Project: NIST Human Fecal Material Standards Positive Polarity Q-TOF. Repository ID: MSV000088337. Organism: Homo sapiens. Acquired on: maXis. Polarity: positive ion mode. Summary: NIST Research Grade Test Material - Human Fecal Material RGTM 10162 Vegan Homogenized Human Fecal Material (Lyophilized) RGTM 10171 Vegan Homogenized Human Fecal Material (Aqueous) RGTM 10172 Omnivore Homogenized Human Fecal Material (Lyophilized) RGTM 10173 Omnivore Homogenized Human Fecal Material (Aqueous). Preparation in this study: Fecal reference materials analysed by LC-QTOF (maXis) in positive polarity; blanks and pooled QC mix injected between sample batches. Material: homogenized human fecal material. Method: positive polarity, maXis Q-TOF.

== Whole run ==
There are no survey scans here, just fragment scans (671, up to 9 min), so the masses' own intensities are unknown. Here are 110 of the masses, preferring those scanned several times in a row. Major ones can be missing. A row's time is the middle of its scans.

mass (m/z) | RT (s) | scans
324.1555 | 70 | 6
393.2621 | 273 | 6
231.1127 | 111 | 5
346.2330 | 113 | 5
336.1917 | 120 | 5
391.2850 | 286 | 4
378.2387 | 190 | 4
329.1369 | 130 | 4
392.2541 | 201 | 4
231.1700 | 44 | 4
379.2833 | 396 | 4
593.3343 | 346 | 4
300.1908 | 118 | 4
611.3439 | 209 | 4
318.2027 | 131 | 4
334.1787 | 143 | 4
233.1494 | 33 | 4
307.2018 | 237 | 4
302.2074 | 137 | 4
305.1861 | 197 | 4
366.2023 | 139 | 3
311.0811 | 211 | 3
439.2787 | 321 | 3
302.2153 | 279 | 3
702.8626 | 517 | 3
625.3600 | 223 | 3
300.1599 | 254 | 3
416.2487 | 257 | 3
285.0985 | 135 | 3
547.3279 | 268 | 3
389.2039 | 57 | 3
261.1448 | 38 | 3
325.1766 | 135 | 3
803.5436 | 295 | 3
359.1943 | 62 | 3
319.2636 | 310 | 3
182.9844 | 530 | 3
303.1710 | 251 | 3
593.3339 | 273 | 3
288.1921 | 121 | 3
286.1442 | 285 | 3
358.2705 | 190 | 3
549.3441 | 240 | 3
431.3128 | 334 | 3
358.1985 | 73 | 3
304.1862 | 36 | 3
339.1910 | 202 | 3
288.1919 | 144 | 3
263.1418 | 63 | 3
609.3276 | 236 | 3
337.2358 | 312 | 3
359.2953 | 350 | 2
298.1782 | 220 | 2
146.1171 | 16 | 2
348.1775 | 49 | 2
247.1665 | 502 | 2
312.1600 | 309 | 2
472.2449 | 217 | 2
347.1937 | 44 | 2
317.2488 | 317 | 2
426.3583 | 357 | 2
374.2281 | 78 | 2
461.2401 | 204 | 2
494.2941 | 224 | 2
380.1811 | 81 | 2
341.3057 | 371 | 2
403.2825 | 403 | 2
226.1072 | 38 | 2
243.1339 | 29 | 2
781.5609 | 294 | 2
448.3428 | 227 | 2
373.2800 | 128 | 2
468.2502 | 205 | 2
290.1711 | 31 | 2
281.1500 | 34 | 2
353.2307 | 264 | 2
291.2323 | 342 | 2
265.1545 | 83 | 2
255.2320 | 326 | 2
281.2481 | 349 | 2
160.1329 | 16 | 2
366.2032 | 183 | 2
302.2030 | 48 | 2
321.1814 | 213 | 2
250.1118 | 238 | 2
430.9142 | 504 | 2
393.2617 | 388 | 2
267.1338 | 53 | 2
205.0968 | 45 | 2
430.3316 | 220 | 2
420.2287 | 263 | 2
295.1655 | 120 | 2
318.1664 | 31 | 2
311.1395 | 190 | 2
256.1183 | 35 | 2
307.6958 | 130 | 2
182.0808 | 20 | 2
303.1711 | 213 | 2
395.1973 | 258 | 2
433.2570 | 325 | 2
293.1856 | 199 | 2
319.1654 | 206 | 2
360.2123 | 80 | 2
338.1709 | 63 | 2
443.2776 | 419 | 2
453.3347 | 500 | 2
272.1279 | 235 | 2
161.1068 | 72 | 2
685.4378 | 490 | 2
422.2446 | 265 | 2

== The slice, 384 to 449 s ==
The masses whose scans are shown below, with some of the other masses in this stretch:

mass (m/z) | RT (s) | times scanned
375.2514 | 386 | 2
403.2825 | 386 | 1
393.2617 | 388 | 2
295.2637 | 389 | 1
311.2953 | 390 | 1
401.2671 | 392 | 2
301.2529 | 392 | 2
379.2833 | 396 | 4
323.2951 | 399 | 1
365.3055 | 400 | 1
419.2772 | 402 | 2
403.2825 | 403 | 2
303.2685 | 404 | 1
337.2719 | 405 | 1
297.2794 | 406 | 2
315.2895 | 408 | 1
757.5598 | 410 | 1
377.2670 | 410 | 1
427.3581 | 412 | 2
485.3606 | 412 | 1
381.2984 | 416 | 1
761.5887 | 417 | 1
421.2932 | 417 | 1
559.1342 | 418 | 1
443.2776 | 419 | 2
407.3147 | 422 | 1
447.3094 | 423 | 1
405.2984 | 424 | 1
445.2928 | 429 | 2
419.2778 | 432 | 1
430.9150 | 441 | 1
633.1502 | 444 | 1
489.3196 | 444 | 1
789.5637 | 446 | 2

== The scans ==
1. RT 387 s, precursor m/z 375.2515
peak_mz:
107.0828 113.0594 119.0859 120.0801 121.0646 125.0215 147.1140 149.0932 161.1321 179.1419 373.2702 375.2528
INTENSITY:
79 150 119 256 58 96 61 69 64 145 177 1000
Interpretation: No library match. No confident formula. Low-mass fragments fit 161.1321 C12H17+, 119.0859 C9H11+.

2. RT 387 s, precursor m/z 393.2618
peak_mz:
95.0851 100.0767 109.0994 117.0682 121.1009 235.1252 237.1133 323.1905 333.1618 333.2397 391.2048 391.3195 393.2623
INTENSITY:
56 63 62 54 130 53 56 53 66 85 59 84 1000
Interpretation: Tentative composition C21H38NaO5+. A better scan would help confirm this.

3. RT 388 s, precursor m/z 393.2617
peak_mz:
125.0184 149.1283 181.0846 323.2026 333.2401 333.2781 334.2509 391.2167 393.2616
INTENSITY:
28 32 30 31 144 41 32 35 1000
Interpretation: Tentative composition C21H38NaO5+. A better scan would help confirm this. (p = 0.69).
Candidates for C21H38O5 [M+Na]+, with the chance of each:
- 1,4r-diacetoxy-2r-hydroxy-n-heptadeca-16-ene, C=CCCCCCCCCCCCC(CC(O)COC(C)=O)OC(C)=O (0.07)
- 1,2r-diacetoxy-4r-hydroxy-n-heptadeca-16-ene, C=CCCCCCCCCCCCC(O)CC(COC(C)=O)OC(C)=O (0.03)
- something else (0.90)
Peaks:
- m/z 181.0846 C10H13O3+
- m/z 334.2509 C21H34O3+•
- m/z 393.2616 C21H38NaO5+ precursor

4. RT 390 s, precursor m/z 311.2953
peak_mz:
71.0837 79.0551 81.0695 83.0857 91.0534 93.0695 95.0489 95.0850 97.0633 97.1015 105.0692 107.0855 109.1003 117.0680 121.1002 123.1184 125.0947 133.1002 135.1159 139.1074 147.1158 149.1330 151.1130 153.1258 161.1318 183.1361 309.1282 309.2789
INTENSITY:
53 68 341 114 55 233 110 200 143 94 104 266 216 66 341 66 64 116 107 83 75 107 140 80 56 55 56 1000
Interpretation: C20H39O2+; most likely C20H38O2 as [M+H]+. No structure assigned. (p = 0.74).
Peaks:
- m/z 81.0695 C6H9+
- m/z 83.0857 C6H11+
- m/z 91.0534 C7H7+
- m/z 93.0695 C7H9+
- m/z 95.0489 C6H7O+
- m/z 95.0850 C7H11+
- m/z 97.0633 C6H9O+
- m/z 97.1015 C7H13+
- m/z 105.0692 C8H9+
- m/z 107.0855 C8H11+
- m/z 109.1003 C8H13+
- m/z 121.1002 C9H13+
- m/z 125.0947 C8H13O+
- m/z 133.1002 C10H13+
- m/z 135.1159 C10H15+
- m/z 147.1158 C11H15+
- m/z 153.1258 C10H17O+
- m/z 161.1318 C12H17+
- m/z 183.1361 C11H19O2+

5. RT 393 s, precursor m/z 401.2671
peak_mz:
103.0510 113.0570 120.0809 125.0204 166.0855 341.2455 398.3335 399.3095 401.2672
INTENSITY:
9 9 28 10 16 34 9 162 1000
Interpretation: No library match. No confident formula. Precursor loses C2H4O2 to 341.2455.

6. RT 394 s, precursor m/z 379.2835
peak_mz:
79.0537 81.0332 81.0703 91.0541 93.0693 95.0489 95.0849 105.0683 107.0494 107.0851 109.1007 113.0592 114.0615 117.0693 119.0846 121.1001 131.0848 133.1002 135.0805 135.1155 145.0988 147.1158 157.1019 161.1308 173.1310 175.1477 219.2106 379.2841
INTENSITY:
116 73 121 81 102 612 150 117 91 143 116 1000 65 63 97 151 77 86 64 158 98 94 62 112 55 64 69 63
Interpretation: C23H39O4+; most likely C23H38O4 as [M+H]+. No structure assigned. (p = 0.71).
Candidates for C23H38O4 [M+H]+, with the chance of each:
- Persenone A, CCCCCC=CCC=CCCCCCC=CC(=O)CC(O)COC(C)=O (0.49)
- something else (0.51)
Peaks:
- m/z 79.0537 C6H7+
- m/z 81.0332 C5H5O+
- m/z 81.0703 C6H9+
- m/z 91.0541 C7H7+
- m/z 93.0693 C7H9+
- m/z 95.0489 C6H7O+
- m/z 95.0849 C7H11+
- m/z 105.0683 C8H9+
- m/z 107.0494 C7H7O+
- m/z 107.0851 C8H11+
- m/z 109.1007 C8H13+
- m/z 113.0592 C6H9O2+
- m/z 117.0693 C9H9+
- m/z 119.0846 C9H11+
- m/z 121.1001 C9H13+
- m/z 131.0848 C10H11+
- m/z 133.1002 C10H13+
- m/z 135.0805 C9H11O+
- m/z 135.1155 C10H15+
- m/z 147.1158 C11H15+
- m/z 161.1308 C12H17+
- m/z 173.1310 C13H17+
- m/z 175.1477 C13H19+
- m/z 219.2106 C16H27+
- m/z 379.2841 C23H39O4+ precursor

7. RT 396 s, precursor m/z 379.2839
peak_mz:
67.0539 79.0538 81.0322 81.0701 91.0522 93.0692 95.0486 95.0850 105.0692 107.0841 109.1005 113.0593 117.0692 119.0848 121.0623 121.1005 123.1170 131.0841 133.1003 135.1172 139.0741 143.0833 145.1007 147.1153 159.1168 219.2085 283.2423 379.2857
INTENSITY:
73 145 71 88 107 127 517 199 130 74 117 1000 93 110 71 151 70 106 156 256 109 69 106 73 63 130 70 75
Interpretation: C23H39O4+; most likely C23H38O4 as [M+H]+. No structure assigned. (p = 0.70).
Candidates for C23H38O4 [M+H]+, with the chance of each:
- Persenone A, CCCCCC=CCC=CCCCCCC=CC(=O)CC(O)COC(C)=O (0.49)
- something else (0.51)
Peaks:
- m/z 67.0539 C5H7+
- m/z 79.0538 C6H7+
- m/z 81.0322 C5H5O+
- m/z 81.0701 C6H9+
- m/z 93.0692 C7H9+
- m/z 95.0486 C6H7O+
- m/z 95.0850 C7H11+
- m/z 105.0692 C8H9+
- m/z 107.0841 C8H11+
- m/z 109.1005 C8H13+
- m/z 113.0593 C6H9O2+
- m/z 117.0692 C9H9+
- m/z 119.0848 C9H11+
- m/z 121.1005 C9H13+
- m/z 123.1170 C9H15+
- m/z 131.0841 C10H11+
- m/z 133.1003 C10H13+
- m/z 135.1172 C10H15+
- m/z 139.0741 C8H11O2+
- m/z 145.1007 C11H13+
- m/z 147.1153 C11H15+
- m/z 159.1168 C12H15+
- m/z 219.2085 C16H27+
- m/z 283.2423 C21H31+
- m/z 379.2857 C23H39O4+ precursor

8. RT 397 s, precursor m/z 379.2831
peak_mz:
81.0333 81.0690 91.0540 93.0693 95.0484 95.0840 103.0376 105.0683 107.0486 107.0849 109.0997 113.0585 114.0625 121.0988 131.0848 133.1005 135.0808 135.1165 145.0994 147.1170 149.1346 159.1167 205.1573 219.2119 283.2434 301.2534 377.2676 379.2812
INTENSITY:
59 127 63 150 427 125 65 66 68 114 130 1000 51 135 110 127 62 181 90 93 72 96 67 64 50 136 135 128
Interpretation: C23H39O4+; most likely C23H38O4 as [M+H]+. No structure assigned. (p = 0.70).
Candidates for C23H38O4 [M+H]+, with the chance of each:
- Persenone A, CCCCCC=CCC=CCCCCCC=CC(=O)CC(O)COC(C)=O (0.49)
- something else (0.51)
Peaks:
- m/z 81.0333 C5H5O+
- m/z 81.0690 C6H9+
- m/z 91.0540 C7H7+
- m/z 93.0693 C7H9+
- m/z 95.0484 C6H7O+
- m/z 95.0840 C7H11+
- m/z 103.0376 C4H7O3+
- m/z 105.0683 C8H9+
- m/z 107.0486 C7H7O+
- m/z 107.0849 C8H11+
- m/z 109.0997 C8H13+
- m/z 113.0585 C6H9O2+
- m/z 131.0848 C10H11+
- m/z 133.1005 C10H13+
- m/z 135.0808 C9H11O+
- m/z 135.1165 C10H15+
- m/z 145.0994 C11H13+
- m/z 147.1170 C11H15+
- m/z 159.1167 C12H15+
- m/z 205.1573 C14H21O+
- m/z 301.2534 C21H33O+ (C2H6O3 lost)
- m/z 379.2812 C23H39O4+ precursor

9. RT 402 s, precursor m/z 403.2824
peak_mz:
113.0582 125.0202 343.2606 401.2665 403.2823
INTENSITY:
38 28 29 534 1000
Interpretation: C23H40NaO4+; most likely C23H40O4 as [M+Na]+. No structure assigned.

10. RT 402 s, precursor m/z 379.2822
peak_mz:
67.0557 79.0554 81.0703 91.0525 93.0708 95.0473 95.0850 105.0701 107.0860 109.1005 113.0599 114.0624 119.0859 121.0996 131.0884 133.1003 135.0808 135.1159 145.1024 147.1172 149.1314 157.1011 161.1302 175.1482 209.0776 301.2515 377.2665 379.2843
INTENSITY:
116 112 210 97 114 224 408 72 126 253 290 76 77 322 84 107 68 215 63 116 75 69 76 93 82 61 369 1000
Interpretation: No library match. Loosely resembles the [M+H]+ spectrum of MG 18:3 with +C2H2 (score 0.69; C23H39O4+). Candidate ion formulas, none certain: C21H40NaO4+, score 0.09. Low-mass fragments fit 157.1011 C12H13+, 149.1314 C11H17+, 147.1172 C11H15+, 135.1159 C10H15+, 135.0808 C9H11O+, 133.1003 C10H13+, 119.0859 C9H11+, 113.0599 C6H9O2+, 109.1005 C8H13+, 107.0860 C8H11+, 105.0701 C8H9+, 95.0850 C7H11+, 81.0703 C6H9+.

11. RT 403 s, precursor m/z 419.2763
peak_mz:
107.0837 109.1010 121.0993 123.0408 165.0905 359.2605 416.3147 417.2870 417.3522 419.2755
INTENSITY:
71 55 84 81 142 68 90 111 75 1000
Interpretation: Tentative composition C23H40NaO5+. (p = 0.62).
Candidates for C23H40O5 [M+Na]+, with the chance of each:
- Pimilprost, CCCCC(C)CC(O)C=CC1C(O)CC2CC(CCOCC(=O)OC)CC21 (0.40)
- something else (0.60)
Peaks:
- m/z 109.1010 C8H13+
- m/z 123.0408 C5H8NaO2+
- m/z 165.0905 C10H13O2+
- m/z 419.2755 C23H40NaO5+ precursor

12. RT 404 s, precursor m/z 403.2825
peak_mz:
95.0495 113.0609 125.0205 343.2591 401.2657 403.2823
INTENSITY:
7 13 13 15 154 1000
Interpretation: C23H40NaO4+; most likely C23H40O4 as [M+Na]+. No structure assigned.

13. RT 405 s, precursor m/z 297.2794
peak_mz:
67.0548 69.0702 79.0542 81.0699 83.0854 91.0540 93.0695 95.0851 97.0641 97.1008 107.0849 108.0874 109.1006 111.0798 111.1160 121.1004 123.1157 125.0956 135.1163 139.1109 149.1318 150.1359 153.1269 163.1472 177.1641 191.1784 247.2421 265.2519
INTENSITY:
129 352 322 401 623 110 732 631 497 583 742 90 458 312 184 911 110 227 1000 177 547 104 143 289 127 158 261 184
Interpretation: C19H37O2+; most likely C19H36O2 as [M+H]+. No structure assigned. (p = 0.83). Class: Fatty Acyls.
Peaks:
- m/z 67.0548 C5H7+
- m/z 69.0702 C5H9+
- m/z 79.0542 C6H7+
- m/z 81.0699 C6H9+
- m/z 83.0854 C6H11+
- m/z 91.0540 C7H7+
- m/z 93.0695 C7H9+
- m/z 95.0851 C7H11+
- m/z 97.0641 C6H9O+
- m/z 97.1008 C7H13+
- m/z 107.0849 C8H11+
- m/z 109.1006 C8H13+
- m/z 111.0798 C7H11O+
- m/z 111.1160 C8H15+
- m/z 121.1004 C9H13+
- m/z 123.1157 C9H15+
- m/z 125.0956 C8H13O+
- m/z 135.1163 C10H15+
- m/z 139.1109 C9H15O+
- m/z 149.1318 C11H17+
- m/z 153.1269 C10H17O+
- m/z 163.1472 C12H19+
- m/z 247.2421 C18H31+
- m/z 265.2519 C18H33O+ (CH4O lost)

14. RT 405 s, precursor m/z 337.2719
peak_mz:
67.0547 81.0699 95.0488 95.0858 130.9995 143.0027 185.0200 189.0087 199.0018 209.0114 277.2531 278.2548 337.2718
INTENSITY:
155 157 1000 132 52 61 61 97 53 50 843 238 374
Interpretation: C21H37O3+; most likely C21H36O3 as [M+H]+. No structure assigned. (p = 0.74).
Candidates for C21H36O3 [M+H]+, with the chance of each:
- CCCCCCCCCCCCCCc1ccc(CC(=O)OC)o1 (in silico) (0.20)
- [(16E)-4-oxononadeca-16,18-dienyl] acetate, C=CC=CCCCCCCCCCCCC(=O)CCCOC(C)=O (0.05)
- something else (0.75)
Peaks:
- m/z 67.0547 C5H7+
- m/z 81.0699 C6H9+
- m/z 95.0488 C6H7O+
- m/z 95.0858 C7H11+
- m/z 277.2531 C19H33O+ (C2H4O2 lost)
- m/z 337.2718 C21H37O3+ precursor

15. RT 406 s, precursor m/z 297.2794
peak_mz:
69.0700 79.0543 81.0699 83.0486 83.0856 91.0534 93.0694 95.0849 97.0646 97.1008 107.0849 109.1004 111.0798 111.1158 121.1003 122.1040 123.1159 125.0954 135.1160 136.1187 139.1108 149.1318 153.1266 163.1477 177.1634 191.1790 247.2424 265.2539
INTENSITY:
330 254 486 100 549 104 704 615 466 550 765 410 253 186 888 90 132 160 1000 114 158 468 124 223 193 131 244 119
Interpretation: A weak lead: FA 18:1 methyl ester, C19H36O2, [M+H]+. (p = 0.55).
Peaks:
- m/z 69.0700 C5H9+
- m/z 79.0543 C6H7+
- m/z 81.0699 C6H9+
- m/z 83.0486 C5H7O+
- m/z 83.0856 C6H11+
- m/z 91.0534 C7H7+
- m/z 93.0694 C7H9+
- m/z 95.0849 C7H11+
- m/z 97.0646 C6H9O+
- m/z 97.1008 C7H13+
- m/z 107.0849 C8H11+
- m/z 109.1004 C8H13+
- m/z 111.0798 C7H11O+
- m/z 111.1158 C8H15+
- m/z 121.1003 C9H13+
- m/z 123.1159 C9H15+
- m/z 125.0954 C8H13O+
- m/z 135.1160 C10H15+
- m/z 139.1108 C9H15O+
- m/z 149.1318 C11H17+
- m/z 153.1266 C10H17O+
- m/z 163.1477 C12H19+
- m/z 247.2424 C18H31+

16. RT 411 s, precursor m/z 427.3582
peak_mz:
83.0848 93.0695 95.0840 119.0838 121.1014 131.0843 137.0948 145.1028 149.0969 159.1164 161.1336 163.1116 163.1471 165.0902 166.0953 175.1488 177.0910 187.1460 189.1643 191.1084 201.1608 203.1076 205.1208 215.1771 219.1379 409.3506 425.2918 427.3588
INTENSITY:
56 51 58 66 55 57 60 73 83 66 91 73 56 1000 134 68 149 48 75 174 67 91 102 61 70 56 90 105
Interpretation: Ion formula C29H47O2+; adduct and structure open. A better scan would help confirm this. (p = 0.96).
Candidates for C29H46O2 [M+H]+, with the chance of each:
- CC(C)=CCCC(C)=CCCC(C)CCCC1(C)CCc2c(C)c(O)c(C)c(C)c2O1 (0.06)
- Cc1c(C)c2c(c(C)c1O)CCC(C)(CCCC(C)CC=CC(C)C=CCC(C)C)O2 (0.04)
- something else (0.90)
Peaks:
- m/z 83.0848 C6H11+
- m/z 93.0695 C7H9+
- m/z 95.0840 C7H11+
- m/z 121.1014 C9H13+
- m/z 131.0843 C10H11+
- m/z 137.0948 C9H13O+
- m/z 159.1164 C12H15+
- m/z 163.1116 C11H15O+
- m/z 163.1471 C12H19+
- m/z 165.0902 C10H13O2+
- m/z 177.0910 C11H13O2+
- m/z 187.1460 C14H19+
- m/z 205.1208 C13H17O2+
- m/z 215.1771 C16H23+
- m/z 219.1379 C14H19O2+
- m/z 427.3588 C29H47O2+ precursor

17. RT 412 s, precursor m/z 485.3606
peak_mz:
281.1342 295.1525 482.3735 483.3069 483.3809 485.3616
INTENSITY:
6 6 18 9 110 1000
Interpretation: Ion formula C29H50NaO4+; adduct and structure open. Another ion of the same compound would help confirm this.

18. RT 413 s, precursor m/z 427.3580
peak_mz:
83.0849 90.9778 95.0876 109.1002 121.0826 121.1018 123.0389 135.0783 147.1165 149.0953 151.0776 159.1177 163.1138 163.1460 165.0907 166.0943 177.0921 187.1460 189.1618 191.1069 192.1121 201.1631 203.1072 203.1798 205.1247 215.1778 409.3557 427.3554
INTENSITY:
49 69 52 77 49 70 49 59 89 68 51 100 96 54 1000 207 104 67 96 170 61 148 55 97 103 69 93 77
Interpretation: Tentative composition C29H47O2+. (p = 0.75).
Candidates for C29H46O2 [M+H]+, with the chance of each:
- CC(C)=CCCC(C)=CCCC(C)CCCC1(C)CCc2c(C)c(O)c(C)c(C)c2O1 (0.43)
- CC(C)=CCCC(C)=CCCC(C)=CCCC(C)CCc1c(C)c(O)c(C)c(C)c1O (0.04)
- something else (0.53)
Peaks:
- m/z 83.0849 C6H11+
- m/z 109.1002 C8H13+
- m/z 147.1165 C11H15+
- m/z 149.0953 C10H13O+
- m/z 165.0907 C10H13O2+
- m/z 187.1460 C14H19+
- m/z 189.1618 C14H21+
- m/z 191.1069 C12H15O2+
- m/z 201.1631 C15H21+
- m/z 203.1072 C13H15O2+
- m/z 203.1798 C15H23+
- m/z 215.1778 C16H23+
- m/z 427.3554 C29H47O2+ precursor

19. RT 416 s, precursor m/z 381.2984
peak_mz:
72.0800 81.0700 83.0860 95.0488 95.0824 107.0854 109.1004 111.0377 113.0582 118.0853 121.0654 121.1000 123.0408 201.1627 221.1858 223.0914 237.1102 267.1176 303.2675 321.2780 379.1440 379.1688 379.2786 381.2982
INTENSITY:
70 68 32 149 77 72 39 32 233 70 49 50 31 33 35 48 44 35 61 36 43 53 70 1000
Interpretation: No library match. No confident formula. Low-mass fragments fit 121.1000 C9H13+, 121.0654 C8H9O+, 118.0853 C5H12NO2+, 109.1004 C8H13+, 107.0854 C8H11+, 83.0860 C6H11+, 81.0700 C6H9+, 72.0800 C4H10N+.

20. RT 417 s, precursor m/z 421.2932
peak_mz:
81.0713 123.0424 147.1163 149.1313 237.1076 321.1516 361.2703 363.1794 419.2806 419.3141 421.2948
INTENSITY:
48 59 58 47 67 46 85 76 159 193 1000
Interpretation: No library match. No confident formula. Precursor loses C2H4O2 to 361.2703. Low-mass fragments fit 149.1313 C11H17+, 147.1163 C11H15+.

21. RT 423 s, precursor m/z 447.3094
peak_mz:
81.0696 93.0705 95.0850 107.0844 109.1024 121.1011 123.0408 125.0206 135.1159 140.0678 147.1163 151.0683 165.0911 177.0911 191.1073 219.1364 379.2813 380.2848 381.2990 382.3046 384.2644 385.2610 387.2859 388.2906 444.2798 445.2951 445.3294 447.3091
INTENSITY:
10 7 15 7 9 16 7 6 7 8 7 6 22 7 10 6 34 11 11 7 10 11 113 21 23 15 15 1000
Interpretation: Tentative composition C27H43O5+. This spectrum alone may not be enough to confirm it. (p = 0.56).
Peaks:
- m/z 81.0696 C6H9+
- m/z 93.0705 C7H9+
- m/z 95.0850 C7H11+
- m/z 107.0844 C8H11+
- m/z 121.1011 C9H13+
- m/z 135.1159 C10H15+
- m/z 147.1163 C11H15+
- m/z 165.0911 C10H13O2+
- m/z 177.0911 C11H13O2+
- m/z 219.1364 C14H19O2+
- m/z 379.2813 C23H39O4+ (C4H4O lost)
- m/z 381.2990 C23H41O4+ (C4H2O lost)
- m/z 387.2859 C25H39O3+ (C2H4O2 lost)
- m/z 447.3091 C27H43O5+ precursor

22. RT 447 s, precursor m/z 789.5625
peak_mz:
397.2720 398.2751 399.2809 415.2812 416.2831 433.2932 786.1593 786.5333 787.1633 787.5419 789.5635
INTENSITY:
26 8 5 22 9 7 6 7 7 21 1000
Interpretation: Likely CC(CCC(=O)O)C1CCC2C3C(O)CC4CC(OC(=O)CCC(C)C5CCC6C7CCC8CC(O)CCC8(C)C7CC(O)C56C)CCC4(C)C3CCC12C or a close isomer (C48H78O7, [M+Na]+).

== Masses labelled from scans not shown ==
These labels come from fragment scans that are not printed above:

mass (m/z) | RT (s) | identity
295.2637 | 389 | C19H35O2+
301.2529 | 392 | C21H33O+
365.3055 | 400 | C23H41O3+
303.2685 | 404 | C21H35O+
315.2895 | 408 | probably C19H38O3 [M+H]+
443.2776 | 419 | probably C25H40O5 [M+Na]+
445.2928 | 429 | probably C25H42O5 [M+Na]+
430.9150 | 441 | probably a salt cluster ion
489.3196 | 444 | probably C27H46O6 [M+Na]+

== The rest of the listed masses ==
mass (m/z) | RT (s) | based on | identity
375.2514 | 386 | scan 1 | unlabelled
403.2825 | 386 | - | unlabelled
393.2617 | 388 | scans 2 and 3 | tentatively C21H38NaO5+
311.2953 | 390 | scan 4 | probably C20H38O2 [M+H]+
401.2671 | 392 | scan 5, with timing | probably [M+Na]+ of the molecule that gives 379.2833 (C23H38O4)
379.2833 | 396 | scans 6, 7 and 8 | probably C23H38O4 [M+H]+
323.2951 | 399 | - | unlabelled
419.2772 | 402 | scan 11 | tentatively C23H40NaO5+
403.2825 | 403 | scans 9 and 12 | probably C23H40O4 [M+Na]+
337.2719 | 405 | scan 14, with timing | probably C21H36O3 [M+H]+, though it may just be [M+Na]+ of the molecule that gives 315.2895 (C19H38O3)
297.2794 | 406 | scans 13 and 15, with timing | tentatively FA 18:1 methyl ester, C19H36O2 [M+H]+, though it may just be [M+H-H2O]+ of the molecule that gives 315.2895 (C19H38O3)
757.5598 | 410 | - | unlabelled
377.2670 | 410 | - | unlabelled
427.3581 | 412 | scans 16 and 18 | probably C29H47O2+
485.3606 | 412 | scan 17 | probably C29H50NaO4+
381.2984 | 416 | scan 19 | unlabelled
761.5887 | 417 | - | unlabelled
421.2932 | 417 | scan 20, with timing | probably [M+H]+ of the molecule that gives 443.2776 (C25H40O5)
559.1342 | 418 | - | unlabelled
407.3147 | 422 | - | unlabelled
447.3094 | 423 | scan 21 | tentatively C27H43O5+
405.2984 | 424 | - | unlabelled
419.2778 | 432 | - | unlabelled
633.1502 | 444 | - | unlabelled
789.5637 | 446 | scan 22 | likely CC(CCC(=O)O)C1CCC2C3C(O)CC4CC(OC(=O)CCC(C)C5CCC6C7CCC8CC(O)CCC8(C)C7CC(O)C56C)CCC4(C)C3CCC12C or an isomer, C48H78O7 [M+Na]+

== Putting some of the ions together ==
- At 396 s, 2 masses probably come from one molecule, C23H38O4: 379.2833 [M+H]+ and 401.2671 [M+Na]+.
- At 419 s, 2 masses probably come from one molecule, C25H40O5: 443.2776 [M+Na]+ and 421.2932 [M+H]+.